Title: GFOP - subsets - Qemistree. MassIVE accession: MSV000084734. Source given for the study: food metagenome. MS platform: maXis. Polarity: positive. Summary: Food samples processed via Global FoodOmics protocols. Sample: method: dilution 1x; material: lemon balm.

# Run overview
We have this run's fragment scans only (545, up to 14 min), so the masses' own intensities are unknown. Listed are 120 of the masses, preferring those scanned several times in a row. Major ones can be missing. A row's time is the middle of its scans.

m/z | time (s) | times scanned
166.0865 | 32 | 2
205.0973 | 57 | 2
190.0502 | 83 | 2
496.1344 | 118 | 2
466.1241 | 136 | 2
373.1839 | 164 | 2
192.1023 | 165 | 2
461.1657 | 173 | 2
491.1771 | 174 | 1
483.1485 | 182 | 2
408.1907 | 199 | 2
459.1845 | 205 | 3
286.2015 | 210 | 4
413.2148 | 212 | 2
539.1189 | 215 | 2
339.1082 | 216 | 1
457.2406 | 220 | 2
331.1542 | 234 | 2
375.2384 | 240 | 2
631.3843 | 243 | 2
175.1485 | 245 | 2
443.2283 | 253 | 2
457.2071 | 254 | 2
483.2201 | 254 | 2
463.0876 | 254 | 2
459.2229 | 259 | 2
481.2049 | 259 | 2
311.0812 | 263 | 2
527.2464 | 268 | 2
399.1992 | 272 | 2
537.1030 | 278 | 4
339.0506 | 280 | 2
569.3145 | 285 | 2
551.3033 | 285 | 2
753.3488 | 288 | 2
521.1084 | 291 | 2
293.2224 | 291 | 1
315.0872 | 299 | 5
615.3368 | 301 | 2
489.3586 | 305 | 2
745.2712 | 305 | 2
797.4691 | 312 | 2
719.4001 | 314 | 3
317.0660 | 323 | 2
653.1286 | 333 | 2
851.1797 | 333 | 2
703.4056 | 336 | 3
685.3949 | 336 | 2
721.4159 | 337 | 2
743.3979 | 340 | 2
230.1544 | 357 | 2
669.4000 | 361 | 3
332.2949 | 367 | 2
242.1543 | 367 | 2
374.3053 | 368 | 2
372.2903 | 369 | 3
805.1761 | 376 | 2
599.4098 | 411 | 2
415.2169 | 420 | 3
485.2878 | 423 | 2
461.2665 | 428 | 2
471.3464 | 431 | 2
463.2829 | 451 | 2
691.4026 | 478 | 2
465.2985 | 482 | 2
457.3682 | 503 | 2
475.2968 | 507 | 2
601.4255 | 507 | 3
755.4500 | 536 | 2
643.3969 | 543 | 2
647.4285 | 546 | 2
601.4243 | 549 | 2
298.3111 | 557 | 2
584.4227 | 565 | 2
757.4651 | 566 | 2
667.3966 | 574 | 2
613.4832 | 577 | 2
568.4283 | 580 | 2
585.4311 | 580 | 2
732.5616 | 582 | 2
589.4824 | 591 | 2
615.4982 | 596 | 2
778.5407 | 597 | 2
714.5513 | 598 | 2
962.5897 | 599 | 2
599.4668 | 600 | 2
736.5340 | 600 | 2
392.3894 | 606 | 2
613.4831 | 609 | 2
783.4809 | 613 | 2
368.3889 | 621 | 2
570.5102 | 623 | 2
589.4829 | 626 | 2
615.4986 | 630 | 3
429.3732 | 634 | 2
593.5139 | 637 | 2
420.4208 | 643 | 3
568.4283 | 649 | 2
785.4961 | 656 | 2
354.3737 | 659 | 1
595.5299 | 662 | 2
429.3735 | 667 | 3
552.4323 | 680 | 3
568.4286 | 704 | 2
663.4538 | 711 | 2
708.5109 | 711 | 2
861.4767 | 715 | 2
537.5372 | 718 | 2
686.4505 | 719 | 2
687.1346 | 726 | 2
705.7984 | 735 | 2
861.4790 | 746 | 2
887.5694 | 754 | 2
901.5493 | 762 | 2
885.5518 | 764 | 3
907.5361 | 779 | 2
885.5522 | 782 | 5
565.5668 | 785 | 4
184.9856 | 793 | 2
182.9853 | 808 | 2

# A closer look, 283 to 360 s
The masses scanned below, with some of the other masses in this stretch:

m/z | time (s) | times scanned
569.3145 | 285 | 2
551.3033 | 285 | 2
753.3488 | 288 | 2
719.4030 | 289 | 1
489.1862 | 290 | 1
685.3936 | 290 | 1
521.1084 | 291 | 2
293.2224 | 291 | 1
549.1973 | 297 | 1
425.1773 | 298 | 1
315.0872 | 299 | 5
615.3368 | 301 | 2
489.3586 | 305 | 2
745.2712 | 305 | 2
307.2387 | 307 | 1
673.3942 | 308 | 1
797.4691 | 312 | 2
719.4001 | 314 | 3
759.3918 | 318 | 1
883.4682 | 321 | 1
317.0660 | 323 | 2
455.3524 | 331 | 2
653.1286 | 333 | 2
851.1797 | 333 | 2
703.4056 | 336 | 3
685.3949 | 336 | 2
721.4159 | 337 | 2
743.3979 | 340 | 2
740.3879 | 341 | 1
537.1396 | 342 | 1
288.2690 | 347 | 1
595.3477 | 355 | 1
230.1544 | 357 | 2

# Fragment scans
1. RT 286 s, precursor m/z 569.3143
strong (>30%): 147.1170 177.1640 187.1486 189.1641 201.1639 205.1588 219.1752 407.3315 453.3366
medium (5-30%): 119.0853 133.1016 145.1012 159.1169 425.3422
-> Ion C30H49O8S+, likely [M+H]+ of C30H48O8S; structure open.
Peaks: 425.3422: C29H45O2+ | 407.3315: C29H43O+ | 219.1752: C15H23O+ | 205.1588: C14H21O+ | 201.1639: C15H21+ | 189.1641: C14H21+ | 187.1486: C14H19+ | 177.1640: C13H21+ | 159.1169: C12H15+ | 147.1170: C11H15+ | 145.1012: C11H13+ | 133.1016: C10H13+ | 119.0853: C9H11+

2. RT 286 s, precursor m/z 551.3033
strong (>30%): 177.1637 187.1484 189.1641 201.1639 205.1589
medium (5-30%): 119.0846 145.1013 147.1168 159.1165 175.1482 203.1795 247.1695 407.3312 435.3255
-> Elutes with scan 1, and together they fit one molecule, C30H48O8S, as [M+H]+ there and [M+H-H2O]+ here. So this ion is probably C30H47O7S+.
Peaks: 407.3312: C29H43O+ | 247.1695: C16H23O2+ | 205.1589: C14H21O+ | 203.1795: C15H23+ | 201.1639: C15H21+ | 189.1641: C14H21+ | 187.1484: C14H19+ | 177.1637: C13H21+ | 175.1482: C13H19+ | 159.1165: C12H15+ | 147.1168: C11H15+ | 145.1013: C11H13+ | 119.0846: C9H11+

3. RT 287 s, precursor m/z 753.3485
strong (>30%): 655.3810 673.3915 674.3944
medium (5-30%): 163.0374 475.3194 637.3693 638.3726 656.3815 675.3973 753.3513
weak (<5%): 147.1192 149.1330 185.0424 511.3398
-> Best ion formula, uncertain: C36H58NaO13S+.
Peaks: 753.3513: C36H58NaO13S+ (precursor) | 673.3915: C36H58NaO10+ | 655.3810: C36H56NaO9+ | 511.3398: C30H48NaO5+ | 475.3194: C30H44NaO3+ | 163.0374: C7H8NaO3+ | 149.1330: C11H17+ | 147.1192: C8H19S+

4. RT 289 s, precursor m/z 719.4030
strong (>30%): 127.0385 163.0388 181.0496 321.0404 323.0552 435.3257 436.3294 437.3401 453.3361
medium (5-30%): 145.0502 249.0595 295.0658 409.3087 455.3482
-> Fragments with one fitting formula: 127.0385 C6H7O3+.

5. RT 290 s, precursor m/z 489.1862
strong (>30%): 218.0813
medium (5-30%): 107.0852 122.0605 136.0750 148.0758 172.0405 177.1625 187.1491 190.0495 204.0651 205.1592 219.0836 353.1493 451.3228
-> Fragments with one fitting formula: 122.0605 C7H8NO+, 107.0852 C8H11+.

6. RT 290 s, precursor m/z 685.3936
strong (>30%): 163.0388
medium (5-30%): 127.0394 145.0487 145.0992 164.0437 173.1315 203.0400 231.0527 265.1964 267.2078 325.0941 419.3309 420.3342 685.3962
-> Best ion formula, uncertain: C37H58NaO10+.
Peaks: 685.3962: C37H58NaO10+ (precursor) | 419.3309: C30H43O+ | 173.1315: C13H17+ | 163.0388: C9H7O3+ | 145.0487: C6H9O4+ | 127.0394: C6H7O3+

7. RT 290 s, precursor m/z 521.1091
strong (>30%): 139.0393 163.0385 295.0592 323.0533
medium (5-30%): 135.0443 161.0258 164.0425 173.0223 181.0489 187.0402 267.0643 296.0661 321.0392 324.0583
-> Ion C27H21O11+, likely [M+H]+ of C27H20O11; structure open.
Peaks: 295.0592: C17H11O5+ | 267.0643: C16H11O4+ | 181.0489: C9H9O4+ | 163.0385: C9H7O3+ | 139.0393: C7H7O3+ | 135.0443: C8H7O2+

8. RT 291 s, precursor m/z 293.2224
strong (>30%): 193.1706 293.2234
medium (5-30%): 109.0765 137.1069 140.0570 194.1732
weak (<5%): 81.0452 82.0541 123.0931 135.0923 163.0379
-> Ion C17H29N2O2+, likely [M+H]+ of C17H28N2O2; structure open.
Peaks: 293.2234: C17H29N2O2+ (precursor) | 193.1706: C12H21N2+ | 137.1069: C8H13N2+ | 109.0765: C6H9N2+ | 81.0452: C4H5N2+

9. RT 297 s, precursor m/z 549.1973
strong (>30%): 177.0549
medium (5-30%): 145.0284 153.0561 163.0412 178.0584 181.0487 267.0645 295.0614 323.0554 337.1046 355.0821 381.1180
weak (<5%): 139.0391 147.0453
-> Ion C27H33O12+, likely [M+H]+ of C27H32O12; structure open.
Peaks: 381.1180: C18H21O9+ | 355.0821: C19H15O7+ | 267.0645: C16H11O4+ | 181.0487: C9H9O4+ | 177.0549: C10H9O3+ | 145.0284: C9H5O2+ | 139.0391: C7H7O3+

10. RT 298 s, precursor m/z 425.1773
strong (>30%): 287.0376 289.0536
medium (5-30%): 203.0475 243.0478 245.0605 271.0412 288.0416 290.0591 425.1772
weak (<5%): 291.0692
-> Ion C19H30NaO9+, likely [M+Na]+ of C19H30O9; structure open.
Peaks: 425.1772: C19H30NaO9+ (precursor) | 289.0536: C9H14NaO9+ | 287.0376: C9H12NaO9+ | 243.0478: C8H12NaO7+
Possible structures for C19H30O9 [M+Na]+ (probability): C=CC(C)(CCC=C(C)C)OC1OC(COC(=O)CC(=O)O)C(O)C(O)C1O 0.49 | CC(C)=CCCC(C)=CCOC1OC(COC(=O)CC(=O)O)C(O)C(O)C1O 0.18 | something else 0.33

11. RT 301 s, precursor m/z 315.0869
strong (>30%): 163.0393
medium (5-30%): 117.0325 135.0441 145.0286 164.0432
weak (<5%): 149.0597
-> Ion C17H15O6+, likely [M+H]+ of C17H14O6; structure open.
Peaks: 163.0393: C9H7O3+ | 149.0597: C9H9O2+ | 145.0286: C9H5O2+ | 135.0441: C8H7O2+ | 117.0325: C8H5O+
Possible structures for C17H14O6 [M+H]+ (probability): 3,4-Dihydroxycinnamoyl-(Z)-2-(3,4-dihydroxyphenyl)ethenol, O=C(C=Cc1ccc(O)c(O)c1)OC=Cc1ccc(O)c(O)c1 0.27 | O=C(C=Cc1ccc(O)c(O)c1)Cc1ccc(O)cc1C(=O)O 0.06 | O=C(C=Cc1ccc(O)c(O)c1)OC=Cc1cc(O)cc(O)c1 0.04 | something else 0.63

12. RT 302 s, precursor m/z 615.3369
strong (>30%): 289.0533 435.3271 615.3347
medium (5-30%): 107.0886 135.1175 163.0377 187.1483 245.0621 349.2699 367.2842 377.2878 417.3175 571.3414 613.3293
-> Ion formula C29H52NaO12+; adduct and structure open. This scan alone may not settle the call.

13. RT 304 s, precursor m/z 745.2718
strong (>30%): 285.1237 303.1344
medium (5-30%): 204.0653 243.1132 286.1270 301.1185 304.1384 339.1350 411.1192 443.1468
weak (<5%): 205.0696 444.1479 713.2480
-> Ion C38H41N4O12+, likely [M+H]+ of C38H40N4O12; structure open. Class: Tetrapyrroles and derivatives.
Peaks: 411.1192: C21H19N2O7+ | 339.1350: C19H19N2O4+ | 303.1344: C16H19N2O4+ | 301.1185: C16H17N2O4+ | 285.1237: C16H17N2O3+ | 243.1132: C14H15N2O2+ | 204.0653: C11H10NO3+
Possible structures for C38H40N4O12 [M+H]+ (probability): COC(=O)C1C(=O)c2c([nH]c(Cc3[nH]c(C=O)c(C)c3CCOC(=O)CC(=O)O)c2C)C1c1[nH]c(C=C2NC(=O)C(C3CO3)=C2C)c(C)c1CCC(=O)O (in silico) 0.19 | something else 0.81

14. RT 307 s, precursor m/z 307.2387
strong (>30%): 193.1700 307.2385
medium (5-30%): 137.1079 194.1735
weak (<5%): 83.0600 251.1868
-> Best ion formula, uncertain: C18H31N2O2+.
Peaks: 307.2385: C18H31N2O2+ (precursor) | 193.1700: C12H21N2+ | 137.1079: C8H13N2+ | 83.0600: C4H7N2+

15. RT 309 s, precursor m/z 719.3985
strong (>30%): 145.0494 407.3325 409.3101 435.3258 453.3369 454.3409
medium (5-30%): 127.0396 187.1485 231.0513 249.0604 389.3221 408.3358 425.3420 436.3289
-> Best ion formula, uncertain: C39H59O12+.
Peaks: 453.3369: C30H45O3+ | 435.3258: C30H43O2+ | 425.3420: C29H45O2+ | 409.3101: C28H41O2+ | 249.0604: C9H13O8+ | 187.1485: C14H19+ | 145.0494: C6H9O4+ | 127.0396: C6H7O3+

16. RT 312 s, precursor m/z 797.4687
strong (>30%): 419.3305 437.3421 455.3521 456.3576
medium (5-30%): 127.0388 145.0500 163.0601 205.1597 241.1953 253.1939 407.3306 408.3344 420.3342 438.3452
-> Ion C42H69O14+, likely [M+H]+ of C42H68O14; structure open. Class: Prenol lipids.
Peaks: 455.3521: C30H47O3+ | 437.3421: C30H45O2+ | 419.3305: C30H43O+ | 407.3306: C29H43O+ | 241.1953: C18H25+ | 163.0601: C6H11O5+ | 145.0500: C6H9O4+ | 127.0388: C6H7O3+

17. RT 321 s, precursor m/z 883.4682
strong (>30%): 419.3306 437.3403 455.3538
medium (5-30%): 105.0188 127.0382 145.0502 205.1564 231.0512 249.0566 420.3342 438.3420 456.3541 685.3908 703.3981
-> Ion C45H71O17+, likely [M+H]+ of C45H70O17; structure open.
Peaks: 437.3403: C30H45O2+ | 419.3306: C30H43O+ | 145.0502: C6H9O4+ | 127.0382: C6H7O3+ | 105.0188: C3H5O4+

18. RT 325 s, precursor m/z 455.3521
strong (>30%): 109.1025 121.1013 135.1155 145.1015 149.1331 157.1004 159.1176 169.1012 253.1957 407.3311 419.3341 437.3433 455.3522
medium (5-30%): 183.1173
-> Ion formula C30H47O3+; adduct and structure open.
Peaks: 455.3522: C30H47O3+ (precursor) | 407.3311: C29H43O+ | 253.1957: C19H25+ | 183.1173: C14H15+ | 169.1012: C13H13+ | 159.1176: C12H15+ | 157.1004: C12H13+ | 149.1331: C11H17+ | 145.1015: C11H13+ | 121.1013: C9H13+

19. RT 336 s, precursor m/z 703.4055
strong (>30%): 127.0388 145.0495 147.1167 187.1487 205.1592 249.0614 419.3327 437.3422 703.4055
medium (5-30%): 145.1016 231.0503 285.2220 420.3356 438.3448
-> Best ion formula, uncertain: C39H59O11+.
Peaks: 703.4055: C39H59O11+ (precursor) | 437.3422: C30H45O2+ | 285.2220: C20H29O+ | 249.0614: C9H13O8+ | 231.0503: C9H11O7+ | 205.1592: C14H21O+ | 187.1487: C14H19+ | 147.1167: C11H15+ | 145.1016: C11H13+ | 145.0495: C6H9O4+ | 127.0388: C6H7O3+

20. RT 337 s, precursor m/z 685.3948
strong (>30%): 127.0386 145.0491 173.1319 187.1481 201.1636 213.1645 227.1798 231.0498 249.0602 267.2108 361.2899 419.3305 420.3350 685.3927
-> Neutral losses: C12H20O10 to 361.2899. Fragments with one fitting formula: 173.1319 C13H17+, 127.0386 C6H7O3+.

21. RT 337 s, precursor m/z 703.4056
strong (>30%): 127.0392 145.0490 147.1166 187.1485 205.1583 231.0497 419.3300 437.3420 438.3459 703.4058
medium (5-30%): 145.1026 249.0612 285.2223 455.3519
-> Best ion formula, uncertain: C39H59O11+.
Peaks: 703.4058: C39H59O11+ (precursor) | 455.3519: C30H47O3+ | 437.3420: C30H45O2+ | 419.3300: C30H43O+ | 249.0612: C9H13O8+ | 231.0497: C9H11O7+ | 205.1583: C14H21O+ | 187.1485: C14H19+ | 147.1166: C11H15+ | 145.0490: C6H9O4+ | 127.0392: C6H7O3+

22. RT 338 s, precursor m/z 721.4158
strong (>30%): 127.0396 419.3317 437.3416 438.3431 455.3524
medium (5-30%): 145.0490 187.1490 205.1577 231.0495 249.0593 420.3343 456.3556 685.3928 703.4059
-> Ion C39H61O12+, likely [M+H]+ of C39H60O12; structure open.
Peaks: 703.4059: C39H59O11+ | 685.3928: C39H57O10+ | 455.3524: C30H47O3+ | 437.3416: C30H45O2+ | 419.3317: C30H43O+ | 231.0495: C9H11O7+ | 205.1577: C14H21O+ | 187.1490: C14H19+ | 145.0490: C6H9O4+ | 127.0396: C6H7O3+
Possible structures for C39H60O12 [M+H]+ (probability): CC1(C)CCC23COC4(C=CC5C6(C)CCC(OC7OC(COC(=O)CC(=O)O)C(O)C(O)C7O)C(C)(CO)C6CCC5(C)C4(C)CC2O)C3C1 (in silico) 0.14 | something else 0.86

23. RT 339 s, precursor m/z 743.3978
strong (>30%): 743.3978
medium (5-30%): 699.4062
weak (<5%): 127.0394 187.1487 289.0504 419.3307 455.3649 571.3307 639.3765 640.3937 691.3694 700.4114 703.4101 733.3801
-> Elutes with scan 22, and the two masses fit one molecule, C39H60O12, as [M+H]+ there and [M+Na]+ here. So this ion is probably C39H60NaO12+.
Peaks: 743.3978: C39H60NaO12+ (precursor) | 699.4062: C38H60NaO10+ | 691.3694: C37H55O12+ | 640.3937: C36H57NaO8+• | 419.3307: C30H43O+ | 187.1487: C14H19+ | 127.0394: C6H7O3+

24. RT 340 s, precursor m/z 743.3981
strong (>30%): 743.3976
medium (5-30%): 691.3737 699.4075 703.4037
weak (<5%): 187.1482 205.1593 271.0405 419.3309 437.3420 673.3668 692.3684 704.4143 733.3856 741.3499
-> Appears at about the same time as scan 22, and together they fit one molecule, C39H60O12, as [M+H]+ there and [M+Na]+ here. The ion is then C39H60NaO12+.

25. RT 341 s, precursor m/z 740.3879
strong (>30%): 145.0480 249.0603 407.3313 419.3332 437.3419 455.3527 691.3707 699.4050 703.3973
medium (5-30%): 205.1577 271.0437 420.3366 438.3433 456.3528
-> No annotation.

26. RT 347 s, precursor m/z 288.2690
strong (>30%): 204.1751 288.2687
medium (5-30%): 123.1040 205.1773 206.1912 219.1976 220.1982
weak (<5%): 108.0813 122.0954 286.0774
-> Best ion formula, uncertain: C20H34N+.
Peaks: 288.2687: C20H34N+ (precursor) | 219.1976: C15H25N+• | 206.1912: C14H24N+ | 204.1751: C14H22N+ | 108.0813: C7H10N+

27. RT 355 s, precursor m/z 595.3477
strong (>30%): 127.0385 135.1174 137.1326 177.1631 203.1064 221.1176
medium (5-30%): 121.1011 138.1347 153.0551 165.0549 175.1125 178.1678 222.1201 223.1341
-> Best ion formula, uncertain: C32H51O10+.
Peaks: 221.1176: C13H17O3+ | 203.1064: C13H15O2+ | 177.1631: C13H21+ | 175.1125: C12H15O+ | 165.0549: C9H9O3+ | 153.0551: C8H9O3+ | 137.1326: C10H17+ | 135.1174: C10H15+ | 127.0385: C6H7O3+ | 121.1011: C9H13+

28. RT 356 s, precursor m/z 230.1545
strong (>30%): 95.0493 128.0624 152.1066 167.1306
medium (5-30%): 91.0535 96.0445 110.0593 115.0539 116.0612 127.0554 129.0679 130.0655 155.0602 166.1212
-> Probably FA 11:6 amide of isobutylamine, C15H19NO, as [M+H]+.
Peaks: 152.1066: C9H14NO+ | 128.0624: C10H8+• | 116.0612: C9H8+• | 115.0539: C9H7+ | 110.0593: C6H8NO+ | 96.0445: C5H6NO+ | 95.0493: C6H7O+ | 91.0535: C7H7+

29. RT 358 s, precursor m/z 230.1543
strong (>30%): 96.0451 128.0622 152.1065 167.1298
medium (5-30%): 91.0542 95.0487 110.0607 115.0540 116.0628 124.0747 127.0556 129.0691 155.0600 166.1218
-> Probably FA 11:6 amide of isobutylamine, C15H19NO, as [M+H]+.
Peaks: 166.1218: C10H16NO+ | 152.1065: C9H14NO+ | 129.0691: C10H9+ | 128.0622: C10H8+• | 124.0747: C7H10NO+ | 116.0628: C9H8+• | 115.0540: C9H7+ | 110.0607: C6H8NO+ | 96.0451: C5H6NO+ | 95.0487: C6H7O+ | 91.0542: C7H7+

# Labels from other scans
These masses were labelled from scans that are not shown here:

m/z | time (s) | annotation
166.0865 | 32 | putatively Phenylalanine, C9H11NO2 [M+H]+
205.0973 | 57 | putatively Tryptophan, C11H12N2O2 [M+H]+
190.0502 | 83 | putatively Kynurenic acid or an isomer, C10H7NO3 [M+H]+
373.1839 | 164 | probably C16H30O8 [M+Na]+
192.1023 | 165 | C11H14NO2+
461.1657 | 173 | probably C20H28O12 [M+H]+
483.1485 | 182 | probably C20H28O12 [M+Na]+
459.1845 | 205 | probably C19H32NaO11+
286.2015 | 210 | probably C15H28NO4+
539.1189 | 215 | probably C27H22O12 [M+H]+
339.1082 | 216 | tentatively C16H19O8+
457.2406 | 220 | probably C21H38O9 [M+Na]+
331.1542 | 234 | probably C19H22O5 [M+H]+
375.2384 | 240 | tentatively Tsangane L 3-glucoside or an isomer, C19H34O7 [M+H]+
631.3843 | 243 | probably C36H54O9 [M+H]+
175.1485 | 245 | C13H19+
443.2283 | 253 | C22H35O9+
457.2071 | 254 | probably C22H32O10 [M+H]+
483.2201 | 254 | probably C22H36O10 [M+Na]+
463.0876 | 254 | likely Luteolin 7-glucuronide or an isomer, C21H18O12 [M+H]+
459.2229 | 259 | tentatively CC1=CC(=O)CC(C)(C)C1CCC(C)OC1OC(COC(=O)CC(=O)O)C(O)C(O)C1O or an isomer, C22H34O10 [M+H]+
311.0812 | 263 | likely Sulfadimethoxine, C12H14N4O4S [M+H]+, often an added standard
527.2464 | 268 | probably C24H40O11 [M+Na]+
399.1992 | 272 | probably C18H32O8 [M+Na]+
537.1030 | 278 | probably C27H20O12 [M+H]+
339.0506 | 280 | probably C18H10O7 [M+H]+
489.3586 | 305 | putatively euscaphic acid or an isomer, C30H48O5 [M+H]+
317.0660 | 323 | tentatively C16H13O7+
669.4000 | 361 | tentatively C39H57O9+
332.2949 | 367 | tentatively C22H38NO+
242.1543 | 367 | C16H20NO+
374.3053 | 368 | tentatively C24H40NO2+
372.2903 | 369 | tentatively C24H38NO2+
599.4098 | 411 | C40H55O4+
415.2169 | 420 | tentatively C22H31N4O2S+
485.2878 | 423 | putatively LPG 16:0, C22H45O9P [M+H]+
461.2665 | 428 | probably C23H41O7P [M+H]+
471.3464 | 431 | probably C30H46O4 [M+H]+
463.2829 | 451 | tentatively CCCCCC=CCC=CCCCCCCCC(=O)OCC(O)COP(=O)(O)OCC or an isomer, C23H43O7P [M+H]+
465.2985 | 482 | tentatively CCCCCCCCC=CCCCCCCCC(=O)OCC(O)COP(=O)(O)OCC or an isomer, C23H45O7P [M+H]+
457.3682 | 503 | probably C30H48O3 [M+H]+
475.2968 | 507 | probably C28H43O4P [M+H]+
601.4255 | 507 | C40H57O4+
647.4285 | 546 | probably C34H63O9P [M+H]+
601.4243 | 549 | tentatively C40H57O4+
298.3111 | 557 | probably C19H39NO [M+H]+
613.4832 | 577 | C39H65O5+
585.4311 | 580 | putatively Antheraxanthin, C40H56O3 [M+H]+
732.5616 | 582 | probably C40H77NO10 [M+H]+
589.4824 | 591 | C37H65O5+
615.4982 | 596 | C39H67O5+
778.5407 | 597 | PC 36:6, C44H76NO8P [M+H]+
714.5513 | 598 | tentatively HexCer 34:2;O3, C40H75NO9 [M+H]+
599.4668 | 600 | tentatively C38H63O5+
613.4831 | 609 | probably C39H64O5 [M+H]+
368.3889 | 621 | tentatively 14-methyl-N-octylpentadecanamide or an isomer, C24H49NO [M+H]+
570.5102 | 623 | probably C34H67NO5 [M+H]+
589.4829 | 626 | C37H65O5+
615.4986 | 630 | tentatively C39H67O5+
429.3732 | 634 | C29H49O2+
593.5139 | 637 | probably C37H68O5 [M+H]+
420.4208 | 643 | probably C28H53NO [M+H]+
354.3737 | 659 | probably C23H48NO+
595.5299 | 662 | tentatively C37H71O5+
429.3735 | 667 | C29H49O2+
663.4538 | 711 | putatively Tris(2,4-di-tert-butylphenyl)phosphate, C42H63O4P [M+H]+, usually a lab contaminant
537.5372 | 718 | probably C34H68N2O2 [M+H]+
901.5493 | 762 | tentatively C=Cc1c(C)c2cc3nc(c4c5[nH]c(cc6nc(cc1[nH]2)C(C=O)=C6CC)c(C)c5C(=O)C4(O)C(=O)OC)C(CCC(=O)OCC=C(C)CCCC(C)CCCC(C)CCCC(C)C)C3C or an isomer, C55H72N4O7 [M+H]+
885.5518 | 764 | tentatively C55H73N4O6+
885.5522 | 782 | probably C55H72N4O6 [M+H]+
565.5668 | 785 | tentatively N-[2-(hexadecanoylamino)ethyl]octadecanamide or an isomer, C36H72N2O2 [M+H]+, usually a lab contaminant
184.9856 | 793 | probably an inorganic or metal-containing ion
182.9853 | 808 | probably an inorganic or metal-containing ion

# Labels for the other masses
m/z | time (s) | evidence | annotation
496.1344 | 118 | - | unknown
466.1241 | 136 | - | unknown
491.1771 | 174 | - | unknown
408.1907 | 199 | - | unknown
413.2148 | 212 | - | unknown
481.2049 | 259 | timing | probably [M+Na]+ of the molecule that gives 459.2229 (C22H34O10)
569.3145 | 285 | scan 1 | probably C30H48O8S [M+H]+
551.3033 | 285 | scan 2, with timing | probably [M+H-H2O]+ of the molecule that gives 569.3145 (C30H48O8S)
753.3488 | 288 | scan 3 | tentatively C36H58NaO13S+
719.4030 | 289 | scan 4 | unknown
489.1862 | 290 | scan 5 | unknown
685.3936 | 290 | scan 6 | tentatively C37H58NaO10+
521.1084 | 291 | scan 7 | probably C27H20O11 [M+H]+
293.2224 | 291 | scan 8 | probably C17H28N2O2 [M+H]+
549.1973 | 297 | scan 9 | probably C27H32O12 [M+H]+
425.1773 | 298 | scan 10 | probably C19H30O9 [M+Na]+
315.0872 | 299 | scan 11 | probably C17H14O6 [M+H]+
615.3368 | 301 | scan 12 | probably C29H52NaO12+
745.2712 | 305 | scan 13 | probably C38H40N4O12 [M+H]+
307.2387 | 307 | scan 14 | tentatively C18H31N2O2+
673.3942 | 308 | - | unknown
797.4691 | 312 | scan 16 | probably C42H68O14 [M+H]+
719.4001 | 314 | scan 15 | tentatively C39H59O12+
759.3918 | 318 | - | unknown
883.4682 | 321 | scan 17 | probably C45H70O17 [M+H]+
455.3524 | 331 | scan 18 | C30H47O3+
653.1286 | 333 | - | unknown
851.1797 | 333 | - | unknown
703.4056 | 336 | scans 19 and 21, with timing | probably [M+H-H2O]+ of the molecule that gives 721.4159 (C39H60O12)
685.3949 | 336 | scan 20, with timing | probably [M+H-2H2O]+ of the molecule that gives 721.4159 (C39H60O12)
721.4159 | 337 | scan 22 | probably C39H60O12 [M+H]+
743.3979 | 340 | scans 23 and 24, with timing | probably [M+Na]+ of the molecule that gives 721.4159 (C39H60O12)
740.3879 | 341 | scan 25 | unknown
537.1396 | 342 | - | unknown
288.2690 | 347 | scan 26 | tentatively C20H34N+
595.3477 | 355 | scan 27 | tentatively C32H51O10+
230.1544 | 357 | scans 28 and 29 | likely FA 11:6 amide of isobutylamine, C15H19NO [M+H]+
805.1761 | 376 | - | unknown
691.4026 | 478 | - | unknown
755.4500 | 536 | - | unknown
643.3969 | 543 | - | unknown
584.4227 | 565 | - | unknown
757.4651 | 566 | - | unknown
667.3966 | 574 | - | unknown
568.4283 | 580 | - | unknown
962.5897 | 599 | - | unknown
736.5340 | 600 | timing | probably [M+Na]+ of the molecule that gives 714.5513 (tentatively HexCer 34:2;O3)
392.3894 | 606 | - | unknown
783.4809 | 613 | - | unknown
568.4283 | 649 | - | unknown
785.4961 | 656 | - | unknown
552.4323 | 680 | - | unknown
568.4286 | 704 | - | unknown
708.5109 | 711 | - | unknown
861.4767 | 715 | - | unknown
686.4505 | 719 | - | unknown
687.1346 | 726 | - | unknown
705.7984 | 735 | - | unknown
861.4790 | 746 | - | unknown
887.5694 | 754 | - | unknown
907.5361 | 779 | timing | probably [M+Na]+ of the molecule that gives 885.5522 (C55H72N4O6)

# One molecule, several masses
- At 259 s, 2 masses probably come from one molecule, tentatively CC1=CC(=O)CC(C)(C)C1CCC(C)OC1OC(COC(=O)CC(=O)O)C(O)C(O)C1O or an isomer (C22H34O10): 459.2229 [M+H]+ and 481.2049 [M+Na]+.
- At 285 s, 2 masses probably come from one molecule, C30H48O8S: 569.3145 [M+H]+ and 551.3033 [M+H-H2O]+.
- At 337 s, 4 masses probably come from one molecule, C39H60O12: 721.4159 [M+H]+, 743.3979 [M+Na]+, 703.4056 [M+H-H2O]+ and 685.3949 [M+H-2H2O]+.
- At 598 s, 2 masses probably come from one molecule, tentatively HexCer 34:2;O3 (C40H75NO9): 714.5513 [M+H]+ and 736.5340 [M+Na]+.
- At 782 s, 2 masses probably come from one molecule, C55H72N4O6: 885.5522 [M+H]+ and 907.5361 [M+Na]+.